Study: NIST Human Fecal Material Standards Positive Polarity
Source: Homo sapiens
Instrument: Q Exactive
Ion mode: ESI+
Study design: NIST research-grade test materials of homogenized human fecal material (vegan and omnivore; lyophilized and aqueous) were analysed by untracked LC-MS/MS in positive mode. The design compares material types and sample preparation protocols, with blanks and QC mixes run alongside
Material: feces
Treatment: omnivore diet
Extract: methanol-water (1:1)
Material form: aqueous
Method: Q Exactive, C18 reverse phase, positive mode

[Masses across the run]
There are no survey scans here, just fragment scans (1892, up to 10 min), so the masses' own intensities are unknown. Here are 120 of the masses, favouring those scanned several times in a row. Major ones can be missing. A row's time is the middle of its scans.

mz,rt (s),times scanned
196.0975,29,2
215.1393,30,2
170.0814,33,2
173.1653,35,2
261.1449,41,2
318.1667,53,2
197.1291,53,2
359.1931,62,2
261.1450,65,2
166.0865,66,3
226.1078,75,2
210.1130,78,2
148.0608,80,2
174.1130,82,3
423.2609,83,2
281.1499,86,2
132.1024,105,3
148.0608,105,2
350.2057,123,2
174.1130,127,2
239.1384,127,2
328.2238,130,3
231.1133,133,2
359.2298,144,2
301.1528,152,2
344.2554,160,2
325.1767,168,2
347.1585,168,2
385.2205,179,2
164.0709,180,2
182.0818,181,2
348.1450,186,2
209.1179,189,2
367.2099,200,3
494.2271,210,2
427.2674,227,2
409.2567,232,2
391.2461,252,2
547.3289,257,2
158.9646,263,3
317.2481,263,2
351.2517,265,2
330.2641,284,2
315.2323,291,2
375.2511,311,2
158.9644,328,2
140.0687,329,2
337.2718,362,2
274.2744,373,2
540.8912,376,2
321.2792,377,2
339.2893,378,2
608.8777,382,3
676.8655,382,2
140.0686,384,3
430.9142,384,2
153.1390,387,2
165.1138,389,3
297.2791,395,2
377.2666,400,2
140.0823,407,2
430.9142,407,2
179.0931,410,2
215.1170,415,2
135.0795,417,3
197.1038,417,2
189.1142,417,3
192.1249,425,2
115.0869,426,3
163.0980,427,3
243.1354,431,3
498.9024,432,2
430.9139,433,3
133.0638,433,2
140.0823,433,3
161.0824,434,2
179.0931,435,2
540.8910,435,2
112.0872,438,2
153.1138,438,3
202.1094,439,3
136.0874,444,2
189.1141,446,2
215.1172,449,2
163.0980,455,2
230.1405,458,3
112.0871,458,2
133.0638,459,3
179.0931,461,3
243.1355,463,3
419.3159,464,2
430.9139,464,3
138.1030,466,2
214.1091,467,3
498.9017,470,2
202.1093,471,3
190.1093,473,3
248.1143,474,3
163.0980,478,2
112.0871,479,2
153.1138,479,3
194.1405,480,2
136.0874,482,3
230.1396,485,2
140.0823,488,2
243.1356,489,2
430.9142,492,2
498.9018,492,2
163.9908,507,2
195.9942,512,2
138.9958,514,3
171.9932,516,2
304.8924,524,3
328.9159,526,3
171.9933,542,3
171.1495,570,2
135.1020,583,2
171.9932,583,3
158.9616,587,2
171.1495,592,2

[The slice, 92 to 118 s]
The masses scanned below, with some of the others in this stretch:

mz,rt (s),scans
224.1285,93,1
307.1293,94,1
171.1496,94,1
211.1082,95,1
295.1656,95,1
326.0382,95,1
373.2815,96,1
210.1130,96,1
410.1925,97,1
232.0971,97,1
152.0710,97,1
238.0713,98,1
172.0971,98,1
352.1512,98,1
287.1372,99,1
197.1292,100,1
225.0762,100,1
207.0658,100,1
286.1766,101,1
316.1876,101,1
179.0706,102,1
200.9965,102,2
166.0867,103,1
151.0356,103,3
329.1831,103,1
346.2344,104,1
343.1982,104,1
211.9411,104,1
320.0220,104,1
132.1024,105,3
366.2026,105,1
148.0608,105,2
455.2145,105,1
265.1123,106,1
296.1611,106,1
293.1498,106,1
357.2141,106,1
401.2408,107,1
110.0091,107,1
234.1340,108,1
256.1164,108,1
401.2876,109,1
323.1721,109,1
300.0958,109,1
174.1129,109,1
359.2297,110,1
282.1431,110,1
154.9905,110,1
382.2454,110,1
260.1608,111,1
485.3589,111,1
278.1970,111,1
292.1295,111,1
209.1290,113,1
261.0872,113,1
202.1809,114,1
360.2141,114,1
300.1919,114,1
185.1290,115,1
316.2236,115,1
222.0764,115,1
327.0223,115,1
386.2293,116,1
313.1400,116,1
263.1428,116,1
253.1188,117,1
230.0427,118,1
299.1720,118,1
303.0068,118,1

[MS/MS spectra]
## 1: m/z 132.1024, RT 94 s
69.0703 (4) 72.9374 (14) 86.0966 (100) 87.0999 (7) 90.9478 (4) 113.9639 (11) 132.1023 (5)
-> Likely formula C6H13NO2 ([M+H]+, ion C6H14NO2+). Confidence 0.99. Likely class: Carboxylic acids and derivatives.
Candidates for C6H13NO2 [M+H]+, with the chance of each:
Leucine, CC(C)CC(N)C(=O)O: 0.17
Isoleucine, CCC(C)C(N)C(=O)O: 0.12
Norleucine, CCCCC(N)C(=O)O: 0.05
none of these: 0.66

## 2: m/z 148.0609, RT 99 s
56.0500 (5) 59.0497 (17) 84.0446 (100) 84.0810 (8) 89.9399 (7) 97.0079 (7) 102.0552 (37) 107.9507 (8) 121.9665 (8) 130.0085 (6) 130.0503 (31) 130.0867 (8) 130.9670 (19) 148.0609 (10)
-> [M+H]+ of C5H9NO4: glutamic acid, NC(CCC(=O)O)C(=O)O. Confidence 0.91.
Candidates for C5H9NO4 [M+H]+, with the chance of each:
glutamic acid, NC(CCC(=O)O)C(=O)O: 0.91
none of these: 0.09

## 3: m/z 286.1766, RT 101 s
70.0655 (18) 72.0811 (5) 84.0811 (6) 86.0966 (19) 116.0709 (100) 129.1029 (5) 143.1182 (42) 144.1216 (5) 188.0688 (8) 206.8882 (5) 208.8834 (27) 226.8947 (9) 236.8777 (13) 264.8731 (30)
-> Likely formula C13H23N3O4 ([M+H]+, ion C13H24N3O4+). Confidence 0.91.
Candidates for C13H23N3O4 [M+H]+, with the chance of each:
Ala-Val-Pro, CC(N)C(=O)NC(C(=O)N1CCCC1C(=O)O)C(C)C: 0.51
Val-Ala-Pro, CC(NC(=O)C(N)C(C)C)C(=O)N1CCCC1C(=O)O: 0.04
CC(C)CC(N)C(=O)NCC(=O)N1CCCC1C(=O)O: 0.04
none of these: 0.41

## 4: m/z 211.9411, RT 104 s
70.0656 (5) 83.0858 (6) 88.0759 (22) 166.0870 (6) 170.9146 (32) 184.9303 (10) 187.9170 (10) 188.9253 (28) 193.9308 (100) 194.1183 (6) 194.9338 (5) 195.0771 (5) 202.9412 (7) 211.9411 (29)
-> Likely inorganic or metal-containing ion. Confidence 0.80.

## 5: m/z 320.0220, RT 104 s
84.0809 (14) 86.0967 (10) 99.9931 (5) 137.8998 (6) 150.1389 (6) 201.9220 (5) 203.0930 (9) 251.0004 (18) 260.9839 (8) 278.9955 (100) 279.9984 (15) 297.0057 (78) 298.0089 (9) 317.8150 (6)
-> Small ions: 86.0967 C5H12N+, 84.0809 C5H10N+.

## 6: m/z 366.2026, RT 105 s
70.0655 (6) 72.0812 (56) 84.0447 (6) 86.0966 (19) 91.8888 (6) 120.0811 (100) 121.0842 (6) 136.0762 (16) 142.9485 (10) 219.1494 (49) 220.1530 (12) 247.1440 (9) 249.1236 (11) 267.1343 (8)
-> Fragments: 219.1494 C13H19N2O+, 120.0811 C8H10N+, 72.0812 C4H10N+. Likely formula C18H27N3O5 ([M+H]+, ion C18H28N3O5+). Confidence 0.98.

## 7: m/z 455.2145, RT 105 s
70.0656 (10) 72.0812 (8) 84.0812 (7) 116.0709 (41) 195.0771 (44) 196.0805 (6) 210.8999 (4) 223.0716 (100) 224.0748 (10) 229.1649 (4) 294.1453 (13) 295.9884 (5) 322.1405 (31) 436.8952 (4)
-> Small ions: 116.0709 C5H10NO2+, 84.0812 C5H10N+, 72.0812 C4H10N+, 70.0656 C4H8N+. Formula candidates: C20H31N4O8+ 0.14.

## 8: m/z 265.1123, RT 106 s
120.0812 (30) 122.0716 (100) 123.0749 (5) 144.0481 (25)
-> Fragments: 144.0481 C6H10NOS+, 122.0716 C6H8N3+, 120.0812 C8H10N+. The ion is C12H17N4OS+. Confidence 1.00.

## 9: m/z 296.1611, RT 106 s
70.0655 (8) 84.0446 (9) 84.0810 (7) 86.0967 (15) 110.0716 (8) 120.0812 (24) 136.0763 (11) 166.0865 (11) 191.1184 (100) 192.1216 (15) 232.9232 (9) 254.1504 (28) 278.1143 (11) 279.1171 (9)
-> Losses from the precursor: C2H2O to 254.1504. Likely formula C14H18N2O4 ([M+NH4]+, ion C14H22N3O4+). Confidence 0.83.
Candidates for C14H18N2O4 [M+NH4]+, with the chance of each:
2-(2-acetamidopropanoylamino)-3-phenylpropanoic acid, CC(=O)NC(C)C(=O)NC(Cc1ccccc1)C(=O)O: 0.10
none of these: 0.90

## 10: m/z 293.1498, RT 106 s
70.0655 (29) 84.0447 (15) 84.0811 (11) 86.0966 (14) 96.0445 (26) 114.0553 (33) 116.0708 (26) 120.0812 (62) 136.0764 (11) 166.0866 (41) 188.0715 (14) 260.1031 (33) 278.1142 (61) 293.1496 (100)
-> Ion formula probably C15H21N2O4+. This scan alone may not settle the call. Confidence 0.77.

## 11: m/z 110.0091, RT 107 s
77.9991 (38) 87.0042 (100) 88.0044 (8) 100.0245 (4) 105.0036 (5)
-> Likely magnesium adduct ion: MgC3H4NO2+. Confidence 0.76.

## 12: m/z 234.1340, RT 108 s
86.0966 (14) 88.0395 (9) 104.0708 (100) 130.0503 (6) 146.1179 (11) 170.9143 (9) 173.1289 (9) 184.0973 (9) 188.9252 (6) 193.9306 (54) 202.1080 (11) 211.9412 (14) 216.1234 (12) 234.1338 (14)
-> Losses from the precursor: H2O to 216.1234, CH4O to 202.1080. [M+H]+ of C10H19NO5; best candidate, uncertain: Methyl pantothenate, COC(=O)CCNC(=O)C(O)C(C)(C)CO. Confidence 0.53.
Candidates for C10H19NO5 [M+H]+, with the chance of each:
Methyl pantothenate, COC(=O)CCNC(=O)C(O)C(C)(C)CO: 0.53
none of these: 0.47

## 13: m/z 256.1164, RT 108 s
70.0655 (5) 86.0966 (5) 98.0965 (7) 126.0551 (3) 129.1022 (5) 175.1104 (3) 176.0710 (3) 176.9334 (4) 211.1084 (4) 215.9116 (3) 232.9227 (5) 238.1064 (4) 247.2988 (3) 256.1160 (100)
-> Elutes with scan 12, and together they fit one molecule, C10H19NO5, as [M+H]+ there and [M+Na]+ here. The ion is then C10H19NNaO5+.

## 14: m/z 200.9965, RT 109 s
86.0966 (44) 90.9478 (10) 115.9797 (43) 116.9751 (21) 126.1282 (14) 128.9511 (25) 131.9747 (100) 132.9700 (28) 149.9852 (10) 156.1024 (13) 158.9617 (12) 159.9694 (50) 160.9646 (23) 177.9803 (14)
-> Likely inorganic or metal-containing ion. Confidence 0.80.

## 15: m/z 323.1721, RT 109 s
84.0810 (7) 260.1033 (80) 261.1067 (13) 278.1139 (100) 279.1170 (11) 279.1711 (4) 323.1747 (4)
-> Losses from the precursor: C2H7N to 278.1139. Small ions: 84.0810 C5H10N+. Formula candidates: C15H23N4O4+ 0.26.

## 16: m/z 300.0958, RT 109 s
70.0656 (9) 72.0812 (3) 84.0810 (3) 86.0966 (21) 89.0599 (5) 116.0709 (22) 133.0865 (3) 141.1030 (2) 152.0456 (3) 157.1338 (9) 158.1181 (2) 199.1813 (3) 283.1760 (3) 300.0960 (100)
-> Likely formula C13H15N3O4 ([M+Na]+, ion C13H15N3NaO4+). This ion alone may not settle the call. Confidence 0.79.

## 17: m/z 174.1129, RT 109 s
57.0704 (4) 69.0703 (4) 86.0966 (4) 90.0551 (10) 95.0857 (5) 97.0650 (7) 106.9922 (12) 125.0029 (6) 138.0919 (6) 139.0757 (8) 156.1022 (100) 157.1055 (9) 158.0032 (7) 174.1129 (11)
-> Likely formula C8H15NO3 ([M+H]+, ion C8H16NO3+). Confidence 0.77.

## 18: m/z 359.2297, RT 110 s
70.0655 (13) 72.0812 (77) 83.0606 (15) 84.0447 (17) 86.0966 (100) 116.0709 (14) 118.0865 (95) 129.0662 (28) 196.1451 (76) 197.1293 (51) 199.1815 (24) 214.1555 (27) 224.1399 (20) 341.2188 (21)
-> Fragment formulas: 118.0865 C5H12NO2+, 86.0966 C5H12N+, 72.0812 C4H10N+. Likely formula C16H30N4O5 ([M+H]+, ion C16H31N4O5+). Confidence 0.99.
Candidates for C16H30N4O5 [M+H]+, with the chance of each:
Gln-Leu-Val, CC(C)CC(NC(=O)C(N)CCC(N)=O)C(=O)NC(C(=O)O)C(C)C: 0.12
Gln-Ile-Val, CCC(C)C(NC(=O)C(N)CCC(N)=O)C(=O)NC(C(=O)O)C(C)C: 0.08
none of these: 0.80

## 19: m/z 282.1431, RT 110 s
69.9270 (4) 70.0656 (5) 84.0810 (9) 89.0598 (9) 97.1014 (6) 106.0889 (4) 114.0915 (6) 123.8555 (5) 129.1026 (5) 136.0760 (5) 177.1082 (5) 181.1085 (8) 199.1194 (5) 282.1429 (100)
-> Likely formula C11H21N3O4 ([M+Na]+, ion C11H21N3NaO4+). This ion alone may not settle the call. Confidence 0.89.

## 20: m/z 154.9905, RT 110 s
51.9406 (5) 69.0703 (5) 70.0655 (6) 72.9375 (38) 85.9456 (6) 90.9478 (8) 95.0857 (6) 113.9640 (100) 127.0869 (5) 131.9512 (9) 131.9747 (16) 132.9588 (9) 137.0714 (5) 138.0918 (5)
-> Likely inorganic or metal-containing ion. Confidence 0.80.

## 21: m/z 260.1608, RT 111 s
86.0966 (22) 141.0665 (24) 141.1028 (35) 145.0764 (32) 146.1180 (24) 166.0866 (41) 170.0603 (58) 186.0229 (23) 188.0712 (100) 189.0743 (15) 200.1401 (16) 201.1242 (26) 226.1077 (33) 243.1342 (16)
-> Elutes with scan 19, and together they fit one molecule, C11H21N3O4, as [M+Na]+ there and [M+H]+ here. That would make the ion C11H22N3O4+.

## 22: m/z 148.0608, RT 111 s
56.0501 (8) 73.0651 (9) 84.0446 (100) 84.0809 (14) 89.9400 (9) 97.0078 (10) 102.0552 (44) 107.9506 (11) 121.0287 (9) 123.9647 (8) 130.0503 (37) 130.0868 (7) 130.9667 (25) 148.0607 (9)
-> [M+H]+ of C5H9NO4: glutamic acid, NC(CCC(=O)O)C(=O)O. Confidence 0.92.
Candidates for C5H9NO4 [M+H]+, with the chance of each:
glutamic acid, NC(CCC(=O)O)C(=O)O: 0.92
none of these: 0.08

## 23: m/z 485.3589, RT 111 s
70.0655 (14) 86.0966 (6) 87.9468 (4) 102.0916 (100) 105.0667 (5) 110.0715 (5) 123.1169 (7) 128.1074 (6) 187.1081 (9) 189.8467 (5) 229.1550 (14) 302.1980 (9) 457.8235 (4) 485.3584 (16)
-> Likely formula C26H48N2O6 ([M+H]+, ion C26H49N2O6+). Confidence 0.87.
Candidates for C26H48N2O6 [M+H]+, with the chance of each:
CC1(C)CC(OC(=O)CCC(=O)OC2CC(C)(C)N(CCO)C(C)(C)C2)CC(C)(C)N1CCO: 0.45
CC1(C)CC(C(CC(=O)O)(C(=O)O)C2CC(C)(C)N(CCO)C(C)(C)C2)CC(C)(C)N1CCO: 0.09
CCON1C(C)(C)CC(OC(=O)CCC(=O)OC2CC(C)(C)N(OCC)C(C)(C)C2)CC1(C)C: 0.09
CON1C(C)(C)CC(OC(=O)CCCCC(=O)OC2CC(C)(C)N(OC)C(C)(C)C2)CC1(C)C: 0.06
CC(O)N1C(C)(C)CC(OC(=O)CCC(=O)OC2CC(C)(C)N(C(C)O)C(C)(C)C2)CC1(C)C: 0.04
none of these: 0.27

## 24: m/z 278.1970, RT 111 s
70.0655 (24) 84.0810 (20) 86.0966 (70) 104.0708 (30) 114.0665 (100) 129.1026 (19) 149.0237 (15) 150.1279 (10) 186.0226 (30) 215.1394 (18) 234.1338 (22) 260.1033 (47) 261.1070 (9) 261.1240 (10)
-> Small ions: 114.0665 C4H8N3O+, 104.0708 C4H10NO2+, 86.0966 C5H12N+, 84.0810 C5H10N+, 70.0655 C4H8N+. Often a marker: 86.0966 (leucine or isoleucine immonium), 84.0810 (lysine or pipecolate immonium), 70.0655 (proline immonium); isomers are possible.

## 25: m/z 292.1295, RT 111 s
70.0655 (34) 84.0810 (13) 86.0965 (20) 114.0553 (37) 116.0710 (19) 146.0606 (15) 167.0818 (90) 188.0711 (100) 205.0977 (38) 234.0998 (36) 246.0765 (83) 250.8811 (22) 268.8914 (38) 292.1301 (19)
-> Likely NC(CO)C(=O)NC(Cc1c[nH]c2ccccc12)C(=O)O or a close isomer (C14H17N3O4, [M+H]+). Confidence 0.72.

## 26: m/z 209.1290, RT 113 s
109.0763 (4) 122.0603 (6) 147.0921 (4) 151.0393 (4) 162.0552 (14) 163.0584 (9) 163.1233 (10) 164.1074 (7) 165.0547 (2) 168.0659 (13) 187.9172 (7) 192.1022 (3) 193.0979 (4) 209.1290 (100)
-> Losses from the precursor: NH3 to 192.1022, CH3NO to 164.1074, CH2O2 to 163.1233. Ion formula probably C11H17N2O2+.

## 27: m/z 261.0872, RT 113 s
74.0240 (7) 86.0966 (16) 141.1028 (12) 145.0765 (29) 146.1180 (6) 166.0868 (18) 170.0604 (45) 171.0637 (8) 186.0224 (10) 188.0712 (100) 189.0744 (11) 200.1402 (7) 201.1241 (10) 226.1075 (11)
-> Likely formula C13H12N2O4 ([M+H]+, ion C13H13N2O4+). This scan alone may not settle the call. Confidence 0.71.
Candidates for C13H12N2O4 [M+H]+, with the chance of each:
O=C(O)C1Cc2c([nH]c3ccccc23)C(C(=O)O)N1: 0.13
O=CC(=O)NC(Cc1c[nH]c2ccccc12)C(=O)O (in silico): 0.08
none of these: 0.79

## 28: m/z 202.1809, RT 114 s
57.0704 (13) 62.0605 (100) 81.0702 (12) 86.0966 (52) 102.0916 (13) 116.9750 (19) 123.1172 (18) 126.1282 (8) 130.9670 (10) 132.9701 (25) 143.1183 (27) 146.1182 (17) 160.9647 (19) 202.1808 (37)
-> Losses from the precursor: C4H8 to 146.1182. Assigned product ions: 146.1182 C7H16NO2+, 123.1172 C9H15+, 86.0966 C5H12N+, 62.0605 C2H8NO+. Likely formula C11H23NO2 ([M+H]+, ion C11H24NO2+). Confidence 0.77.
Candidates for C11H23NO2 [M+H]+, with the chance of each:
4-Hydroxy-1-(2-hydroxyethyl)-2,2,6,6-tetramethylpiperidine, CC1(C)CC(O)CC(C)(C)N1CCO: 0.10
N-(2-hydroxyethyl)nonanamide, CCCCCCCCC(=O)NCCO: 0.06
none of these: 0.84

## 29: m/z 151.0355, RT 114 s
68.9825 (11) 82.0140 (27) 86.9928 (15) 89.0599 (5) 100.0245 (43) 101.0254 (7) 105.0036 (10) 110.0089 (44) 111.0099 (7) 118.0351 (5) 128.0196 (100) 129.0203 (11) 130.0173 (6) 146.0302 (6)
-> Likely magnesium adduct ion: MgC5H7N2O2+. Confidence 0.79.

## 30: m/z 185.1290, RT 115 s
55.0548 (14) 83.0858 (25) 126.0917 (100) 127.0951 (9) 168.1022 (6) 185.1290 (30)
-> Likely formula C9H16N2O2 ([M+H]+, ion C9H17N2O2+). Confidence 0.77.

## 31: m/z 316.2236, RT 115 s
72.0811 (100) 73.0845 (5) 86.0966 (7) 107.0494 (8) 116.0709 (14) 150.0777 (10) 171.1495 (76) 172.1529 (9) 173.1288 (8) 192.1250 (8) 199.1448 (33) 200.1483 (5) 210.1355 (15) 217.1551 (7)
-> Fragments: 199.1448 C10H19N2O2+, 173.1288 C8H17N2O2+, 171.1495 C9H19N2O+, 116.0709 C5H10NO2+, 107.0494 C7H7O+, 72.0811 C4H10N+. Likely CC(C)C(N)C(=O)NC(C(=O)NC(C(=O)O)C(C)C)C(C)C or a close isomer (C15H29N3O4, [M+H]+). Confidence 0.70.

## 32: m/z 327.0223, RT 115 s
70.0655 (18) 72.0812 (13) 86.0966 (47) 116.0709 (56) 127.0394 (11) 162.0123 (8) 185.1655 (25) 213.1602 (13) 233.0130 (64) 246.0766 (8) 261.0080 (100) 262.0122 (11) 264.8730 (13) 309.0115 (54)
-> Losses from the precursor: H2O to 309.0115. [M+H]+ of C11H10N4O4S2, probably Hirudonucleodisulfide b, CSc1c(C(O)CO)sc2nc3[nH]c(=O)[nH]c(=O)c3nc12. Confidence 0.72.
Candidates for C11H10N4O4S2 [M+H]+, with the chance of each:
Hirudonucleodisulfide b, CSc1c(C(O)CO)sc2nc3[nH]c(=O)[nH]c(=O)c3nc12: 0.72
none of these: 0.28

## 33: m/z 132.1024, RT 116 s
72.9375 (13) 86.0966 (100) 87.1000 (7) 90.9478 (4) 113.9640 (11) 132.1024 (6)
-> Likely formula C6H13NO2 ([M+H]+, ion C6H14NO2+). Confidence 0.99. Likely class: Carboxylic acids and derivatives.
Candidates for C6H13NO2 [M+H]+, with the chance of each:
Leucine, CC(C)CC(N)C(=O)O: 0.17
Isoleucine, CCC(C)C(N)C(=O)O: 0.12
Norleucine, CCCCC(N)C(=O)O: 0.05
none of these: 0.66

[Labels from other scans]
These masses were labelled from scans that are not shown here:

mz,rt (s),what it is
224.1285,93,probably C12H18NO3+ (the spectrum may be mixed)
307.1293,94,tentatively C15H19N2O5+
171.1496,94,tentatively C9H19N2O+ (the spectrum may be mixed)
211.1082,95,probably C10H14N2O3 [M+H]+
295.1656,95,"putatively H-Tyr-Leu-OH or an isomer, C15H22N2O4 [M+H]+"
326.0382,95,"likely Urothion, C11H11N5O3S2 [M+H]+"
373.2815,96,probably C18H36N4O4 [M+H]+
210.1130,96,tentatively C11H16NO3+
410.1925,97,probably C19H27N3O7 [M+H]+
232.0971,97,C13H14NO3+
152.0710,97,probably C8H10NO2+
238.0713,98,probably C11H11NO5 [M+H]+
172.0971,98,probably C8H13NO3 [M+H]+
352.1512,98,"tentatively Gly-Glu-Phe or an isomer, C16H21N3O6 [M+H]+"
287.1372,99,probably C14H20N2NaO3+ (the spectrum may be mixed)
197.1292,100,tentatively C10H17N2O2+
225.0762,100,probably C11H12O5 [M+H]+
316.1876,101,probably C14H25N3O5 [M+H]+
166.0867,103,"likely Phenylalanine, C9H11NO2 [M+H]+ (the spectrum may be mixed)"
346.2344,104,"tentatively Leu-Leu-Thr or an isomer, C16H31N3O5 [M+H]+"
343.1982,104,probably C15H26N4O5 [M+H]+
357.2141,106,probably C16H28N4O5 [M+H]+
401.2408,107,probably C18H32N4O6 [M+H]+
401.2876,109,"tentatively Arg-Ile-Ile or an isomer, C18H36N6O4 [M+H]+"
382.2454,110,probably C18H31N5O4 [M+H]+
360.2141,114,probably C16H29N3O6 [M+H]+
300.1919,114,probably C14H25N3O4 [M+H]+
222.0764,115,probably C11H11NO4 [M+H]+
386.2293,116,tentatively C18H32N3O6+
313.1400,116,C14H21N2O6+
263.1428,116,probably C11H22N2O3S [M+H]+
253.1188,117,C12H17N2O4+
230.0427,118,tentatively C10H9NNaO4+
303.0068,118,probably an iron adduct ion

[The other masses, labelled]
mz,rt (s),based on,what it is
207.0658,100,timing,probably [M+H-H2O]+ of the molecule that gives 225.0762 (C11H12O5)
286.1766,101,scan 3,probably C13H23N3O4 [M+H]+
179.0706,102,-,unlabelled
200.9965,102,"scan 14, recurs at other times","probably an inorganic or metal-containing ion (perhaps background, or a peak's tail)"
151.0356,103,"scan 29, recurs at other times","probably a magnesium adduct ion (perhaps background, or a peak's tail)"
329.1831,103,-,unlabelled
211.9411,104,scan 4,probably an inorganic or metal-containing ion
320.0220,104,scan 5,unlabelled
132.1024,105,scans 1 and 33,probably C6H13NO2 [M+H]+
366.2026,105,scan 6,probably C18H27N3O5 [M+H]+
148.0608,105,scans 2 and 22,"glutamic acid, C5H9NO4 [M+H]+"
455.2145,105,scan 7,unlabelled
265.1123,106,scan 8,C12H17N4OS+
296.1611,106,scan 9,probably C14H18N2O4 [M+NH4]+
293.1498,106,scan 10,tentatively C15H21N2O4+
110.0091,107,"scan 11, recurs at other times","probably a magnesium adduct ion (perhaps background, or a peak's tail)"
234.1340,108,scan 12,"tentatively Methyl pantothenate, C10H19NO5 [M+H]+"
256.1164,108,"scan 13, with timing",probably [M+Na]+ of the molecule that gives 234.1340 (tentatively Methyl pantothenate)
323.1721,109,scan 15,unlabelled
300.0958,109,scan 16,probably C13H15N3O4 [M+Na]+
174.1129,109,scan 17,probably C8H15NO3 [M+H]+
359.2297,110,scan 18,probably C16H30N4O5 [M+H]+
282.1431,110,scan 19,probably C11H21N3O4 [M+Na]+
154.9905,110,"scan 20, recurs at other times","probably an inorganic or metal-containing ion (perhaps background, or a peak's tail)"
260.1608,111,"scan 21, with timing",probably [M+H]+ of the molecule that gives 282.1431 (C11H21N3O4)
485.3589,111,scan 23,probably C26H48N2O6 [M+H]+
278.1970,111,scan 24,unlabelled
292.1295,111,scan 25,"likely NC(CO)C(=O)NC(Cc1c[nH]c2ccccc12)C(=O)O or an isomer, C14H17N3O4 [M+H]+"
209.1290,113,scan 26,tentatively C11H17N2O2+
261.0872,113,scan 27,probably C13H12N2O4 [M+H]+
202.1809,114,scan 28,probably C11H23NO2 [M+H]+
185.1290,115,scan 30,probably C9H16N2O2 [M+H]+
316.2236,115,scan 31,"likely CC(C)C(N)C(=O)NC(C(=O)NC(C(=O)O)C(C)C)C(C)C or an isomer, C15H29N3O4 [M+H]+"
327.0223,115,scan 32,"likely Hirudonucleodisulfide b, C11H10N4O4S2 [M+H]+"
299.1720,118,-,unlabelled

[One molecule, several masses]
- At 100 s, 2 masses probably come from one molecule, C11H12O5: 225.0762 [M+H]+ and 207.0658 [M+H-H2O]+.
- At 108 s, 2 masses probably come from one molecule, tentatively Methyl pantothenate (C10H19NO5): 234.1340 [M+H]+ and 256.1164 [M+Na]+.
- At 110 s, 2 masses probably come from one molecule, C11H21N3O4: 282.1431 [M+Na]+ and 260.1608 [M+H]+.